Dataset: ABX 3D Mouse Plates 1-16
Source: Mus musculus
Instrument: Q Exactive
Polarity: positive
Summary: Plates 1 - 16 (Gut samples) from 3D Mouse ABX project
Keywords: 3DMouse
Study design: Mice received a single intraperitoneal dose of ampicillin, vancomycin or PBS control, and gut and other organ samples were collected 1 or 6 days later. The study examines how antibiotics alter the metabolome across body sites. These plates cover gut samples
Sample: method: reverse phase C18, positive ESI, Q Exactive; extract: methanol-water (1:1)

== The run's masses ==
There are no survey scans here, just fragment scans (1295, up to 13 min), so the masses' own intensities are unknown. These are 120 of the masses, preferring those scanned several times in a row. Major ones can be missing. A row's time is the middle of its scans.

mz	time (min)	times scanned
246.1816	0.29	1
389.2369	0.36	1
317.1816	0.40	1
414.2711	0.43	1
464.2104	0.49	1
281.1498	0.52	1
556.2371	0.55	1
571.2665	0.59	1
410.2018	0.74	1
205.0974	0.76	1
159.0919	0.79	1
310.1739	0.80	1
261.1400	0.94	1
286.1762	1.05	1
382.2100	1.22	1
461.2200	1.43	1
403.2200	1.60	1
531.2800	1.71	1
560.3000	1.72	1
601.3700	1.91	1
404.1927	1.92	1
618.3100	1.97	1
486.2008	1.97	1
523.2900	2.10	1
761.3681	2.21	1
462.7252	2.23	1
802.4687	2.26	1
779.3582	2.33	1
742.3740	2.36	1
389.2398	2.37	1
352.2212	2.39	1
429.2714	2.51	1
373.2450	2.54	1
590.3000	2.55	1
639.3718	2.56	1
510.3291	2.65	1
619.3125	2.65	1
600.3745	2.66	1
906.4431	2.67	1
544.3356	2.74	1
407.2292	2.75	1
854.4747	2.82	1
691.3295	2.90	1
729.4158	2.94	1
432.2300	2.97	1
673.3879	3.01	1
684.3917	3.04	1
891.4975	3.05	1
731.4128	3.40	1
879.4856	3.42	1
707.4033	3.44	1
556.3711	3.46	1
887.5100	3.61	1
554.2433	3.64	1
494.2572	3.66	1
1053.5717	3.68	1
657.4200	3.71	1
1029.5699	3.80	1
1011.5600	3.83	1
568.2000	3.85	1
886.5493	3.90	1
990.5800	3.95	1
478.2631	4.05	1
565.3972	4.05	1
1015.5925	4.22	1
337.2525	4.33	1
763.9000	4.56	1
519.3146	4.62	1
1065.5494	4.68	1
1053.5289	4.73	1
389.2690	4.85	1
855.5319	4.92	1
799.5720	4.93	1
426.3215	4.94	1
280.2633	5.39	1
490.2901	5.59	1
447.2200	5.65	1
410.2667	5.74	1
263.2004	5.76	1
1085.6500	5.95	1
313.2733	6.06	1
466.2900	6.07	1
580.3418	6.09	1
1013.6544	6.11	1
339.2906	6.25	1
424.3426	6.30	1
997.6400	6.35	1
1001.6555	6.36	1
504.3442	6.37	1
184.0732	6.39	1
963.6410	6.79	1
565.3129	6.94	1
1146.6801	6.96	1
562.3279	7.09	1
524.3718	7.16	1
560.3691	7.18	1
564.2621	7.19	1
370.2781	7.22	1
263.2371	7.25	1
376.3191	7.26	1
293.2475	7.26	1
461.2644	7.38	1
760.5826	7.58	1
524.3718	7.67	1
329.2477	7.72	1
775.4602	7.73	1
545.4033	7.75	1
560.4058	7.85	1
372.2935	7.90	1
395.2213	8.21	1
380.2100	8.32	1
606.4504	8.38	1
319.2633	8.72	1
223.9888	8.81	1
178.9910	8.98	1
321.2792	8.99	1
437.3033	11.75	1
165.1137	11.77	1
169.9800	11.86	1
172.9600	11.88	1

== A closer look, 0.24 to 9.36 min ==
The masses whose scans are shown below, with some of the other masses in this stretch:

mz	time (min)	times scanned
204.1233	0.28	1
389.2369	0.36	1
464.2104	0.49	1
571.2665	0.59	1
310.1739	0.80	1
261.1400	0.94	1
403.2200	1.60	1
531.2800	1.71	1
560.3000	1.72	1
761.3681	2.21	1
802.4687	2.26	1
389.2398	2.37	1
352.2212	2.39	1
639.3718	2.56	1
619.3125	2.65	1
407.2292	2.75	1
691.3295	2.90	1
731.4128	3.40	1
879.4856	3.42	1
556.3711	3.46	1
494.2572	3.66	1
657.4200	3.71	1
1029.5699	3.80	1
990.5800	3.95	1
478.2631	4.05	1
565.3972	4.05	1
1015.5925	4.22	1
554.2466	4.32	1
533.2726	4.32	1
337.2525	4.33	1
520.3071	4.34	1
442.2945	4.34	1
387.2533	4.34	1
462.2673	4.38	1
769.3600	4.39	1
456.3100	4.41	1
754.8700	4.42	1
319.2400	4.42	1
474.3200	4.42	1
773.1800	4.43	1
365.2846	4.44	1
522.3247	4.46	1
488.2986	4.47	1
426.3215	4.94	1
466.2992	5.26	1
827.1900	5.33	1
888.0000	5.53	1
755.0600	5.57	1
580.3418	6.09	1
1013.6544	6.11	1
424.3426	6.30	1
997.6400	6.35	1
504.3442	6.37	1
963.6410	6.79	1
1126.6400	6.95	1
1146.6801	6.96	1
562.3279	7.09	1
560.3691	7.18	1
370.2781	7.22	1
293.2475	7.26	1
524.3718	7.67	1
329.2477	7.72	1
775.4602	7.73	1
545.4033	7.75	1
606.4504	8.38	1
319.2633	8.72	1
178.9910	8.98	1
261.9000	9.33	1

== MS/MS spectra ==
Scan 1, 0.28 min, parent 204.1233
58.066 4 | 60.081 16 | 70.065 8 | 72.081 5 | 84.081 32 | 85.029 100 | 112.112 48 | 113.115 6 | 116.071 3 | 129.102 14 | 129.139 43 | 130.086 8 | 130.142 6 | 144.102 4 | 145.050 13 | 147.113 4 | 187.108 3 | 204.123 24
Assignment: The ion is C9H18NO4+.
Annotated peaks:
  204.123 C9H18NO4+ precursor
  145.050 C6H9O4+ loss of C3H9N
  130.086 C6H12NO2+ loss of C3H6O2
  112.112 C7H14N+ loss of C2H4O4
  85.029 C4H5O2+
  84.081 C5H10N+
  72.081 C4H10N+
  70.065 C4H8N+
  60.081 C3H10N+

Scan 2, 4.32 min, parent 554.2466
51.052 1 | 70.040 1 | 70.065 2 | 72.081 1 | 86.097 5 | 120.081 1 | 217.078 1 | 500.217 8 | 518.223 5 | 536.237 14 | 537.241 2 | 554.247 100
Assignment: Neutral losses: H2O to 536.237. Fragments with one fitting formula: 120.081 C8H10N+, 86.097 C5H12N+, 72.081 C4H10N+, 70.065 C4H8N+, 70.040 C2H4N3+. Possible markers: 86.097 (leucine or isoleucine immonium). No confident formula. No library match.

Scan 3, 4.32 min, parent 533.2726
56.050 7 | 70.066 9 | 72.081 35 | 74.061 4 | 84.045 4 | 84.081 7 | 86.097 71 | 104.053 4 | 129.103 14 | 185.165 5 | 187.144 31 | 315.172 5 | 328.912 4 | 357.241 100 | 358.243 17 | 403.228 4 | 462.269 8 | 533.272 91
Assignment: Neutral losses: C6H8O6 to 357.241. Fragments with one fitting formula: 86.097 C5H12N+, 84.081 C5H10N+, 72.081 C4H10N+, 70.066 C4H8N+, 56.050 C3H6N+. Possible markers: 86.097 (leucine or isoleucine immonium). No confident formula. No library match.

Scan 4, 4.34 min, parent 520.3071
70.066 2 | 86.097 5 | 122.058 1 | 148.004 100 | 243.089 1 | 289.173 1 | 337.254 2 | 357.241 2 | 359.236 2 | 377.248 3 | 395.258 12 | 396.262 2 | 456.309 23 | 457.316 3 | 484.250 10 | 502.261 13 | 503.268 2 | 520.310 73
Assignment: C27H47NNaO5S+; most likely C27H47NO5S as [M+Na]+. No structure assigned.
Annotated peaks:
  520.310 C27H47NNaO5S+ precursor
  456.309 C26H43NNaO4+ loss of CH4OS
  395.258 C21H40NaO3S+
  86.097 C5H12N+
Possible structures for C27H47NO5S [M+Na]+ (probability):
  CC1CCC2(C)C(C1)CC(O)C1C2CCC2(C)C(C(C)CCC(=O)NCCS(=O)(=O)O)CCC12: 0.08
  CC(CCC(=O)NCCS(=O)(=O)O)C1CCC2C1(C)CCC1C3(C)CCCCC3CC(O)C12C: 0.07
  COC1CCC2(C)C(CCC3C2CCC2(C)C(C(C)CCC(=O)NCCS(=O)(=O)O)CCC32)C1 (in silico): 0.07
  CC(CCCC(=O)NCCS(=O)(=O)O)C1CCC2C3CCC4CC(O)CCC4(C)C3CCC12C (in silico): 0.04
  CC(CC(C)C1CCC2C3CCC4CC(O)CCC4(C)C3CCC12C)C(=O)NCCS(=O)(=O)O: 0.04
  something else: 0.70

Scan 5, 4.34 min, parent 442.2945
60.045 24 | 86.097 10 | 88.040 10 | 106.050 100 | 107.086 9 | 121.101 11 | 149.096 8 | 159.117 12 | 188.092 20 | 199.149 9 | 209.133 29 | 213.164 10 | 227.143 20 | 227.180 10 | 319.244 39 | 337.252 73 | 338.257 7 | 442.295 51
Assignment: C27H40NO4+; most likely C27H43NO6 as [M+H-2H2O]+. No structure assigned. Class: Steroids and steroid derivatives.
Annotated peaks:
  442.295 C27H40NO4+ precursor
  337.252 C24H33O+
  227.180 C17H23+
  227.143 C16H19O+
  213.164 C16H21+
  209.133 C16H17+
  199.149 C15H19+
  188.092 C8H14NO4+
  159.117 C12H15+
  149.096 C10H13O+
  121.101 C9H13+
  107.086 C8H11+
  106.050 C3H8NO3+
  88.040 C3H6NO2+
  86.097 C5H12N+
  60.045 C2H6NO+
Possible structures for C27H43NO6 [M+H-2H2O]+ (probability):
  CC(CCC(=O)NC(CO)C(=O)O)C1CCC2=C3CCC4CC(O)CCC4(C)C3CC(O)C21C (in silico): 0.15
  something else: 0.85

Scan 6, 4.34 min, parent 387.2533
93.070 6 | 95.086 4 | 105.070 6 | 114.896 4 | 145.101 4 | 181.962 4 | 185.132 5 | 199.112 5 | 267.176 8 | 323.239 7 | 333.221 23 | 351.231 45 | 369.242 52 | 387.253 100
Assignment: [M+H]+ of C24H34O4; a weak lead is Bufalin, CC12CCC(O)CC1CCC1C2CCC2(C)C(c3ccc(=O)oc3)CCC12O or something close to it. Class: Steroids and steroid derivatives.
Annotated peaks:
  387.253 C24H35O4+ precursor
  369.242 C24H33O3+ loss of H2O
  333.221 C24H29O+ loss of 3 H2O
  267.176 C19H23O+
  199.112 C14H15O+
  185.132 C14H17+
  145.101 C11H13+
  105.070 C8H9+
  95.086 C7H11+
  93.070 C7H9+
Possible structures (probability):
  Bufalin, CC12CCC(O)CC1CCC1C2CCC2(C)C(c3ccc(=O)oc3)CCC12O as [M+H]+: 0.38
  12alpha-hydroxy-3-oxochola-4,6-dien-24-oate, CC(CCC(=O)O)C1CCC2C3C=CC4=CC(=O)CCC4(C)C3CC(O)C12C as [M+H]+: 0.14
  3alpha,12alpha-Dihydroxy-6-oxo-5beta-chol-7-en-24-oic Acid, CC(CCC(=O)O)C1CCC2C3=CC(=O)C4CC(O)CCC4(C)C3CC(O)C21C as [M+H-H2O]+: 0.10
  something else: 0.38

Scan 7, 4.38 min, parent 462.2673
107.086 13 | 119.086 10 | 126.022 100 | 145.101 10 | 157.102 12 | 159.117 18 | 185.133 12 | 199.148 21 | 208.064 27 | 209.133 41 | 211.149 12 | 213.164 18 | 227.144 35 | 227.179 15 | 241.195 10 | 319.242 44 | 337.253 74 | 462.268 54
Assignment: Best ion formula, uncertain: C26H40NO4S+.
Annotated peaks:
  462.268 C26H40NO4S+ precursor
  337.253 C24H33O+
  319.242 C24H31+
  241.195 C18H25+
  227.144 C16H19O+
  213.164 C16H21+
  211.149 C16H19+
  209.133 C16H17+
  208.064 C7H14NO4S+
  199.148 C15H19+
  185.133 C14H17+
  159.117 C12H15+
  157.102 C12H13+
  145.101 C11H13+
  126.022 C2H8NO3S+
  119.086 C9H11+
  107.086 C8H11+

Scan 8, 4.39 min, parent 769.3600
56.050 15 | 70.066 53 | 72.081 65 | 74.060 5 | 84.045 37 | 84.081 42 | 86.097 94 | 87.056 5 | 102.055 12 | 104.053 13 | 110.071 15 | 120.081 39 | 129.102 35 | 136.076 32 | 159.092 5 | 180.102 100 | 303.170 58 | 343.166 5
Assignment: Fragments with one fitting formula: 136.076 C8H10NO+, 120.081 C8H10N+, 110.071 C5H8N3+, 102.055 C4H8NO2+, 86.097 C5H12N+, 84.081 C5H10N+, 84.045 C4H6NO+, 74.060 C3H8NO+, 72.081 C4H10N+, 70.066 C4H8N+, 56.050 C3H6N+. Possible markers: 136.076 (tyrosine immonium), 120.081 (phenylalanine immonium), 110.071 (histidine immonium). No confident formula. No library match.

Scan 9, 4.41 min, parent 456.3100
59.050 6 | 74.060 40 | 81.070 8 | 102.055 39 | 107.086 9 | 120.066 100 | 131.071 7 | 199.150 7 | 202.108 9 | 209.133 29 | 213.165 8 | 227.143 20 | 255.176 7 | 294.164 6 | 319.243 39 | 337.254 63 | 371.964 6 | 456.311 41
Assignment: C28H42NO4+; most likely C28H45NO6 as [M+H-2H2O]+. No structure assigned. Class: Steroids and steroid derivatives.
Annotated peaks:
  456.311 C28H42NO4+ precursor
  337.254 C24H33O+
  319.243 C24H31+
  227.143 C16H19O+
  213.165 C16H21+
  209.133 C16H17+
  202.108 C9H16NO4+
  131.071 C6H11O3+
  120.066 C4H10NO3+
  107.086 C8H11+
  102.055 C4H8NO2+
  81.070 C6H9+
  74.060 C3H8NO+
  59.050 C3H7O+

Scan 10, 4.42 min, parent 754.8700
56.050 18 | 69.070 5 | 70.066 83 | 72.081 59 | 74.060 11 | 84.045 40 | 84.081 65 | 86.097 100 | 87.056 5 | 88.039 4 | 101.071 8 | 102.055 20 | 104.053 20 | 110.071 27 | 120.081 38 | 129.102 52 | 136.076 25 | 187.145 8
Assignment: Fragments with one fitting formula: 136.076 C8H10NO+, 120.081 C8H10N+, 110.071 C5H8N3+, 102.055 C4H8NO2+, 101.071 C4H9N2O+, 86.097 C5H12N+, 84.081 C5H10N+, 84.045 C4H6NO+, 74.060 C3H8NO+, 72.081 C4H10N+, 70.066 C4H8N+, 56.050 C3H6N+. Possible markers: 136.076 (tyrosine immonium), 120.081 (phenylalanine immonium), 110.071 (histidine immonium). No confident formula. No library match.

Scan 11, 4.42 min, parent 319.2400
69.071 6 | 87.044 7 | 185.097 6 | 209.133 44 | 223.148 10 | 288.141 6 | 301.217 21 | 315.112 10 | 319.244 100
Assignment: Fragments with one fitting formula: 87.044 C4H7O2+, 69.071 C5H9+. No confident formula. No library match.

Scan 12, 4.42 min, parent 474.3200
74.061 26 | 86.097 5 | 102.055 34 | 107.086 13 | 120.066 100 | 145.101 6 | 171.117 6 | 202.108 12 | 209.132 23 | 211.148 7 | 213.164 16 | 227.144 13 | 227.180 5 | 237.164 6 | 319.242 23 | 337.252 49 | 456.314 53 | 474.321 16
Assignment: Elutes with scan 9, and the two masses fit one molecule, C28H45NO6, as [M+H-2H2O]+ there and [M+H-H2O]+ here. Without that clue: [M+H-2H2O]+ of C28H47NO7; best candidate, uncertain: Thr-CA, CC(O)C(NC(=O)CCC(C)C1CCC2C3C(O)CC4CC(O)CCC4(C)C3CC(O)C12C)C(=O)O. Class: Steroids and steroid derivatives.
Annotated peaks:
  474.321 C28H44NO5+ precursor
  337.252 C24H33O+
  237.164 C18H21+
  227.180 C17H23+
  227.144 C16H19O+
  213.164 C16H21+
  211.148 C16H19+
  209.132 C16H17+
  202.108 C9H16NO4+
  171.117 C13H15+
  145.101 C11H13+
  120.066 C4H10NO3+
  107.086 C8H11+
  102.055 C4H8NO2+
  86.097 C5H12N+
  74.061 C3H8NO+
Possible structures for C28H47NO7 [M+H-2H2O]+ (probability):
  Thr-CA, CC(O)C(NC(=O)CCC(C)C1CCC2C3C(O)CC4CC(O)CCC4(C)C3CC(O)C12C)C(=O)O: 0.56
  CC(CCC(=O)NC(CCO)C(=O)O)C1CCC2C3C(O)CC4CC(O)CCC4(C)C3CC(O)C12C (in silico): 0.04
  something else: 0.40

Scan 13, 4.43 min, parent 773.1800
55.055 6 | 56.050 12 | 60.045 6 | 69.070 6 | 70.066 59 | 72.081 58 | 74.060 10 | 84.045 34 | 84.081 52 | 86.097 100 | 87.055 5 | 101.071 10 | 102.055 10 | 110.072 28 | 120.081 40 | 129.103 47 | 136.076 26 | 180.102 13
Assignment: Fragments with one fitting formula: 136.076 C8H10NO+, 120.081 C8H10N+, 110.072 C5H8N3+, 102.055 C4H8NO2+, 101.071 C4H9N2O+, 87.055 C3H7N2O+, 86.097 C5H12N+, 84.081 C5H10N+, 84.045 C4H6NO+, 74.060 C3H8NO+, 72.081 C4H10N+, 70.066 C4H8N+, 69.070 C5H9+, 60.045 C2H6NO+, 56.050 C3H6N+, 55.055 C4H7+. Possible markers: 136.076 (tyrosine immonium), 120.081 (phenylalanine immonium), 110.072 (histidine immonium). No confident formula. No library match.

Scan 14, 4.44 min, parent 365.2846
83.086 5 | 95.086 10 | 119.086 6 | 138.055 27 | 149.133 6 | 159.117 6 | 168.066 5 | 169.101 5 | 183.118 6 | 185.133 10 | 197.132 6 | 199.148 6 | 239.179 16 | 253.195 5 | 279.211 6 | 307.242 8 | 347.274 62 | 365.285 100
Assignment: Best ion formula, uncertain: C26H37O+. A better scan would help confirm this.
Annotated peaks:
  365.285 C26H37O+ precursor
  347.274 C26H35+ loss of H2O
  307.242 C23H31+ loss of C3H6O
  279.211 C21H27+ loss of C5H10O
  253.195 C19H25+
  239.179 C18H23+
  199.148 C15H19+
  197.132 C15H17+
  185.133 C14H17+
  183.118 C14H15+
  169.101 C13H13+
  159.117 C12H15+
  149.133 C11H17+
  119.086 C9H11+
  95.086 C7H11+
  83.086 C6H11+
Possible structures for C26H36O [M+H]+ (probability):
  Cc1ccc(CC2CCC3C2CCC2C3CC=C3CC(O)CCC32C)cc1: 0.09
  C=CC(=CC=CC)C1=CCC2C3CC=C4CC(O)CCC4(C)C3CCC12C: 0.05
  C=CC=CC(=CC)C1=CCC2C3CC=C4CC(O)CCC4(C)C3CCC12C: 0.04
  something else: 0.82

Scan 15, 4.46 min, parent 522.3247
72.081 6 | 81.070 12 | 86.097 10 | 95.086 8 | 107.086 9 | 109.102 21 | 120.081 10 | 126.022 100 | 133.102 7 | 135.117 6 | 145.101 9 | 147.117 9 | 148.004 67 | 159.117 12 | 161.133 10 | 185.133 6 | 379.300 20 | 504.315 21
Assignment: The ion is C29H48NO5S+. Class: Steroids and steroid derivatives. A better scan would help confirm this.
Annotated peaks:
  504.315 C29H46NO4S+ loss of H2O
  379.300 C27H39O+
  185.133 C14H17+
  161.133 C12H17+
  159.117 C12H15+
  147.117 C11H15+
  145.101 C11H13+
  135.117 C10H15+
  133.102 C10H13+
  126.022 C2H8NO3S+
  120.081 C8H10N+
  109.102 C8H13+
  107.086 C8H11+
  95.086 C7H11+
  86.097 C5H12N+
  81.070 C6H9+
  72.081 C4H10N+

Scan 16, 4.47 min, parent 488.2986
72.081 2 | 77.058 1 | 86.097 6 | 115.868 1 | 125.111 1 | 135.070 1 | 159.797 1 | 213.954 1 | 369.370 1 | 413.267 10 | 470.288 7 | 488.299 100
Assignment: [M+Na]+ of C26H43NO6; probably glycocholic acid, CC(CCC(=O)NCC(=O)O)C1CCC2C3C(O)CC4CC(O)CCC4(C)C3CC(O)C12C or a near isomer. Class: Steroids and steroid derivatives.
Annotated peaks:
  488.299 C26H43NNaO6+ precursor
  470.288 C26H41NNaO5+ loss of H2O
  413.267 C24H38NaO4+ loss of C2H5NO2
  86.097 C5H12N+
  72.081 C4H10N+

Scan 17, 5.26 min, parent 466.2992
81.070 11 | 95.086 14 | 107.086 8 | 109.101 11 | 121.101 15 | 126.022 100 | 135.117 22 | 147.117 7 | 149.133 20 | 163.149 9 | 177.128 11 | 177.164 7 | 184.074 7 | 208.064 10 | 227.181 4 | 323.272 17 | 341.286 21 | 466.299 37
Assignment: Neutral formula C26H45NO5S ([M+H-H2O]+); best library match Taurolithocholic acid, SMILES CC(CCC(=O)NCCS(=O)(=O)O)C1CCC2C3CCC4CC(O)CCC4(C)C3CCC12C. (Lipids and lipid-like molecules > Steroids and steroid derivatives).
Annotated peaks:
  466.299 C26H44NO4S+ precursor
  227.181 C17H23+
  208.064 C7H14NO4S+ from *C(C)CCC(=O)NCCS(=O)(=O)O
  177.164 C13H21+
  177.128 C12H17O+
  163.149 C12H19+
  149.133 C11H17+
  147.117 C11H15+
  135.117 C10H15+
  126.022 C2H8NO3S+
  121.101 C9H13+
  109.101 C8H13+
  107.086 C8H11+
  95.086 C7H11+
  81.070 C6H9+

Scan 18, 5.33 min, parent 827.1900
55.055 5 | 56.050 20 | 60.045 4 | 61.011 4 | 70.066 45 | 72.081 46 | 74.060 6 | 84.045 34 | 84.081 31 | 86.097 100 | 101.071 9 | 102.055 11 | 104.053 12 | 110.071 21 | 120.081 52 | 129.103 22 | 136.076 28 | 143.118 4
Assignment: Fragments with one fitting formula: 136.076 C8H10NO+, 120.081 C8H10N+, 110.071 C5H8N3+, 102.055 C4H8NO2+, 101.071 C4H9N2O+, 86.097 C5H12N+, 84.081 C5H10N+, 84.045 C4H6NO+, 74.060 C3H8NO+, 72.081 C4H10N+, 70.066 C4H8N+, 56.050 C3H6N+, 55.055 C4H7+. Possible markers: 136.076 (tyrosine immonium), 120.081 (phenylalanine immonium), 110.071 (histidine immonium). No confident formula. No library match.

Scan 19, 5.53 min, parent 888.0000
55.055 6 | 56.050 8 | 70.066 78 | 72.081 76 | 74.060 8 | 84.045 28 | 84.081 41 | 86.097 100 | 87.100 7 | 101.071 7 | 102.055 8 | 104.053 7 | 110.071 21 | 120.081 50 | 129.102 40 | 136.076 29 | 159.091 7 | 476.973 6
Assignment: Fragments with one fitting formula: 136.076 C8H10NO+, 120.081 C8H10N+, 110.071 C5H8N3+, 102.055 C4H8NO2+, 101.071 C4H9N2O+, 86.097 C5H12N+, 84.081 C5H10N+, 84.045 C4H6NO+, 74.060 C3H8NO+, 72.081 C4H10N+, 70.066 C4H8N+, 56.050 C3H6N+. Possible markers: 136.076 (tyrosine immonium), 120.081 (phenylalanine immonium), 110.071 (histidine immonium). No confident formula. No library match.

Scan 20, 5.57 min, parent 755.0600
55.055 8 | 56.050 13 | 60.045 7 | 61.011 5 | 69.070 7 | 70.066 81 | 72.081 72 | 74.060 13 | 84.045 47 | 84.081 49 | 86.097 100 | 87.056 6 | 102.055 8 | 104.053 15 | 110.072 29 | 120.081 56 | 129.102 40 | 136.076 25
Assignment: Fragments with one fitting formula: 136.076 C8H10NO+, 120.081 C8H10N+, 110.072 C5H8N3+, 102.055 C4H8NO2+, 87.056 C3H7N2O+, 86.097 C5H12N+, 84.081 C5H10N+, 84.045 C4H6NO+, 74.060 C3H8NO+, 72.081 C4H10N+, 70.066 C4H8N+, 69.070 C5H9+, 60.045 C2H6NO+, 56.050 C3H6N+, 55.055 C4H7+. Possible markers: 136.076 (tyrosine immonium), 120.081 (phenylalanine immonium), 110.072 (histidine immonium). No confident formula. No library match.

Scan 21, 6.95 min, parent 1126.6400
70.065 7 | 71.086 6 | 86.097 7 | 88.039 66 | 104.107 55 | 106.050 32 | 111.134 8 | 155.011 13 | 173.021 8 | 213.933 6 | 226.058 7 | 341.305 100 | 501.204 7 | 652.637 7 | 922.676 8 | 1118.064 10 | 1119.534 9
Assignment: Fragments with one fitting formula: 106.050 C3H8NO3+, 104.107 C5H14NO+, 88.039 C3H6NO2+, 86.097 C5H12N+, 71.086 C5H11+, 70.065 C4H8N+. Possible markers: 104.107 (choline). No confident formula. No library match.

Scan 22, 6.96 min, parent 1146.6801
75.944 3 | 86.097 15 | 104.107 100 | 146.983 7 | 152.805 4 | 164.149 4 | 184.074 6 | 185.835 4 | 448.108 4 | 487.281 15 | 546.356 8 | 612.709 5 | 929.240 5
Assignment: Fragments with one fitting formula: 104.107 C5H14NO+, 86.097 C5H12N+. Possible markers: 104.107 (choline). No confident formula. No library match.

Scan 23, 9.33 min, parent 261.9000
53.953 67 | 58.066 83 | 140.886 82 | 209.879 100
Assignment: Likely inorganic or metal-containing ion.

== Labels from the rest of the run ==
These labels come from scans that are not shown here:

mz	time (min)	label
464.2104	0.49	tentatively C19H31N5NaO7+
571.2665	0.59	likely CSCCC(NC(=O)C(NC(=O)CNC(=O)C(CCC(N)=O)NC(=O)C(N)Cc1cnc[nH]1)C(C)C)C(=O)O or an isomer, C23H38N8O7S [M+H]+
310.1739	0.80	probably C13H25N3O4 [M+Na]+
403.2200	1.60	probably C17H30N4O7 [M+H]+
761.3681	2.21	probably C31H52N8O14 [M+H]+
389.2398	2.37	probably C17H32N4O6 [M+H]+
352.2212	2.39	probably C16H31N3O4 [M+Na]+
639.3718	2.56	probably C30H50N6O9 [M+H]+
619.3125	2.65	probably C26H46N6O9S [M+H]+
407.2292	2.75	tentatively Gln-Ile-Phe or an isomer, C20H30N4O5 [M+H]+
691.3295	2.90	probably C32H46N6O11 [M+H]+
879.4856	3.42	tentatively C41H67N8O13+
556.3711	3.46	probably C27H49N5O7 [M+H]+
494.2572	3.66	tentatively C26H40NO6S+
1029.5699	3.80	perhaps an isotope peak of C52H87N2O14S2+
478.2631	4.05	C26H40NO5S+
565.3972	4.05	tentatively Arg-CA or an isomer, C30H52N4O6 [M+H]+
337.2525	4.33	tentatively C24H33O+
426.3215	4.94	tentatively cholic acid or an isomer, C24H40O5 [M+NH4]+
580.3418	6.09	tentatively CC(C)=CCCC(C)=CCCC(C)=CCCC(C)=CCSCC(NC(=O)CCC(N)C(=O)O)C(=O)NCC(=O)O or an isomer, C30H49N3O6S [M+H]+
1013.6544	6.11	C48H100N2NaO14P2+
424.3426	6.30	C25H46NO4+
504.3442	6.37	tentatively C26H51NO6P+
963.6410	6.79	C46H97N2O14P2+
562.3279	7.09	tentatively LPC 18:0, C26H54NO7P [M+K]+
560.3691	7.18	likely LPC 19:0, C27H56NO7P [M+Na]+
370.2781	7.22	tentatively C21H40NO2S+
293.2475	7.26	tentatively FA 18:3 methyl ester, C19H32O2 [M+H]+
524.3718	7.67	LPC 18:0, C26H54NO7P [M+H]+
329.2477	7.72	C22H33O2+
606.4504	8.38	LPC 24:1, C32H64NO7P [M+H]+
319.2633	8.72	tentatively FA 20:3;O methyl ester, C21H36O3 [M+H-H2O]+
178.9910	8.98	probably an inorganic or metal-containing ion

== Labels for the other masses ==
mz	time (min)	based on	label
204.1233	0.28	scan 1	C9H18NO4+
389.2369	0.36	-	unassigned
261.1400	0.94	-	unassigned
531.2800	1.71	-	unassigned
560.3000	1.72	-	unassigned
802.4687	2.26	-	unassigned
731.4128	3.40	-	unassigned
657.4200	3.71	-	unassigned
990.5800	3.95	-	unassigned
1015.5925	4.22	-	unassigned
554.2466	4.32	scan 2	unassigned
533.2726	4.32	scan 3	unassigned
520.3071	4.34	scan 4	probably C27H47NO5S [M+Na]+
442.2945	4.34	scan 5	probably C27H43NO6 [M+H-2H2O]+
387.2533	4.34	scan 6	tentatively Bufalin or an isomer, C24H34O4 [M+H]+
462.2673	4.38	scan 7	tentatively C26H40NO4S+
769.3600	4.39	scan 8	unassigned
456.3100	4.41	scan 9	probably C28H45NO6 [M+H-2H2O]+
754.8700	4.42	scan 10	unassigned
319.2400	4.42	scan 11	unassigned
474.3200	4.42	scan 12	tentatively Thr-CA, C28H47NO7 [M+H-2H2O]+
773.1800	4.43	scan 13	unassigned
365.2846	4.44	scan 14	tentatively C26H37O+
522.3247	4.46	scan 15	probably C29H48NO5S+
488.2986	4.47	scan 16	likely glycocholic acid or an isomer, C26H43NO6 [M+Na]+
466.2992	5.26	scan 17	putatively Taurolithocholic acid, C26H45NO5S [M+H-H2O]+
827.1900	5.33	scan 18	unassigned
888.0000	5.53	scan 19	unassigned
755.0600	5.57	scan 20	unassigned
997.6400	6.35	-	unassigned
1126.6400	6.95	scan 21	unassigned
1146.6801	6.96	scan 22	unassigned
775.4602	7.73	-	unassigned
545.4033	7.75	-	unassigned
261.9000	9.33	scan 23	probably an inorganic or metal-containing ion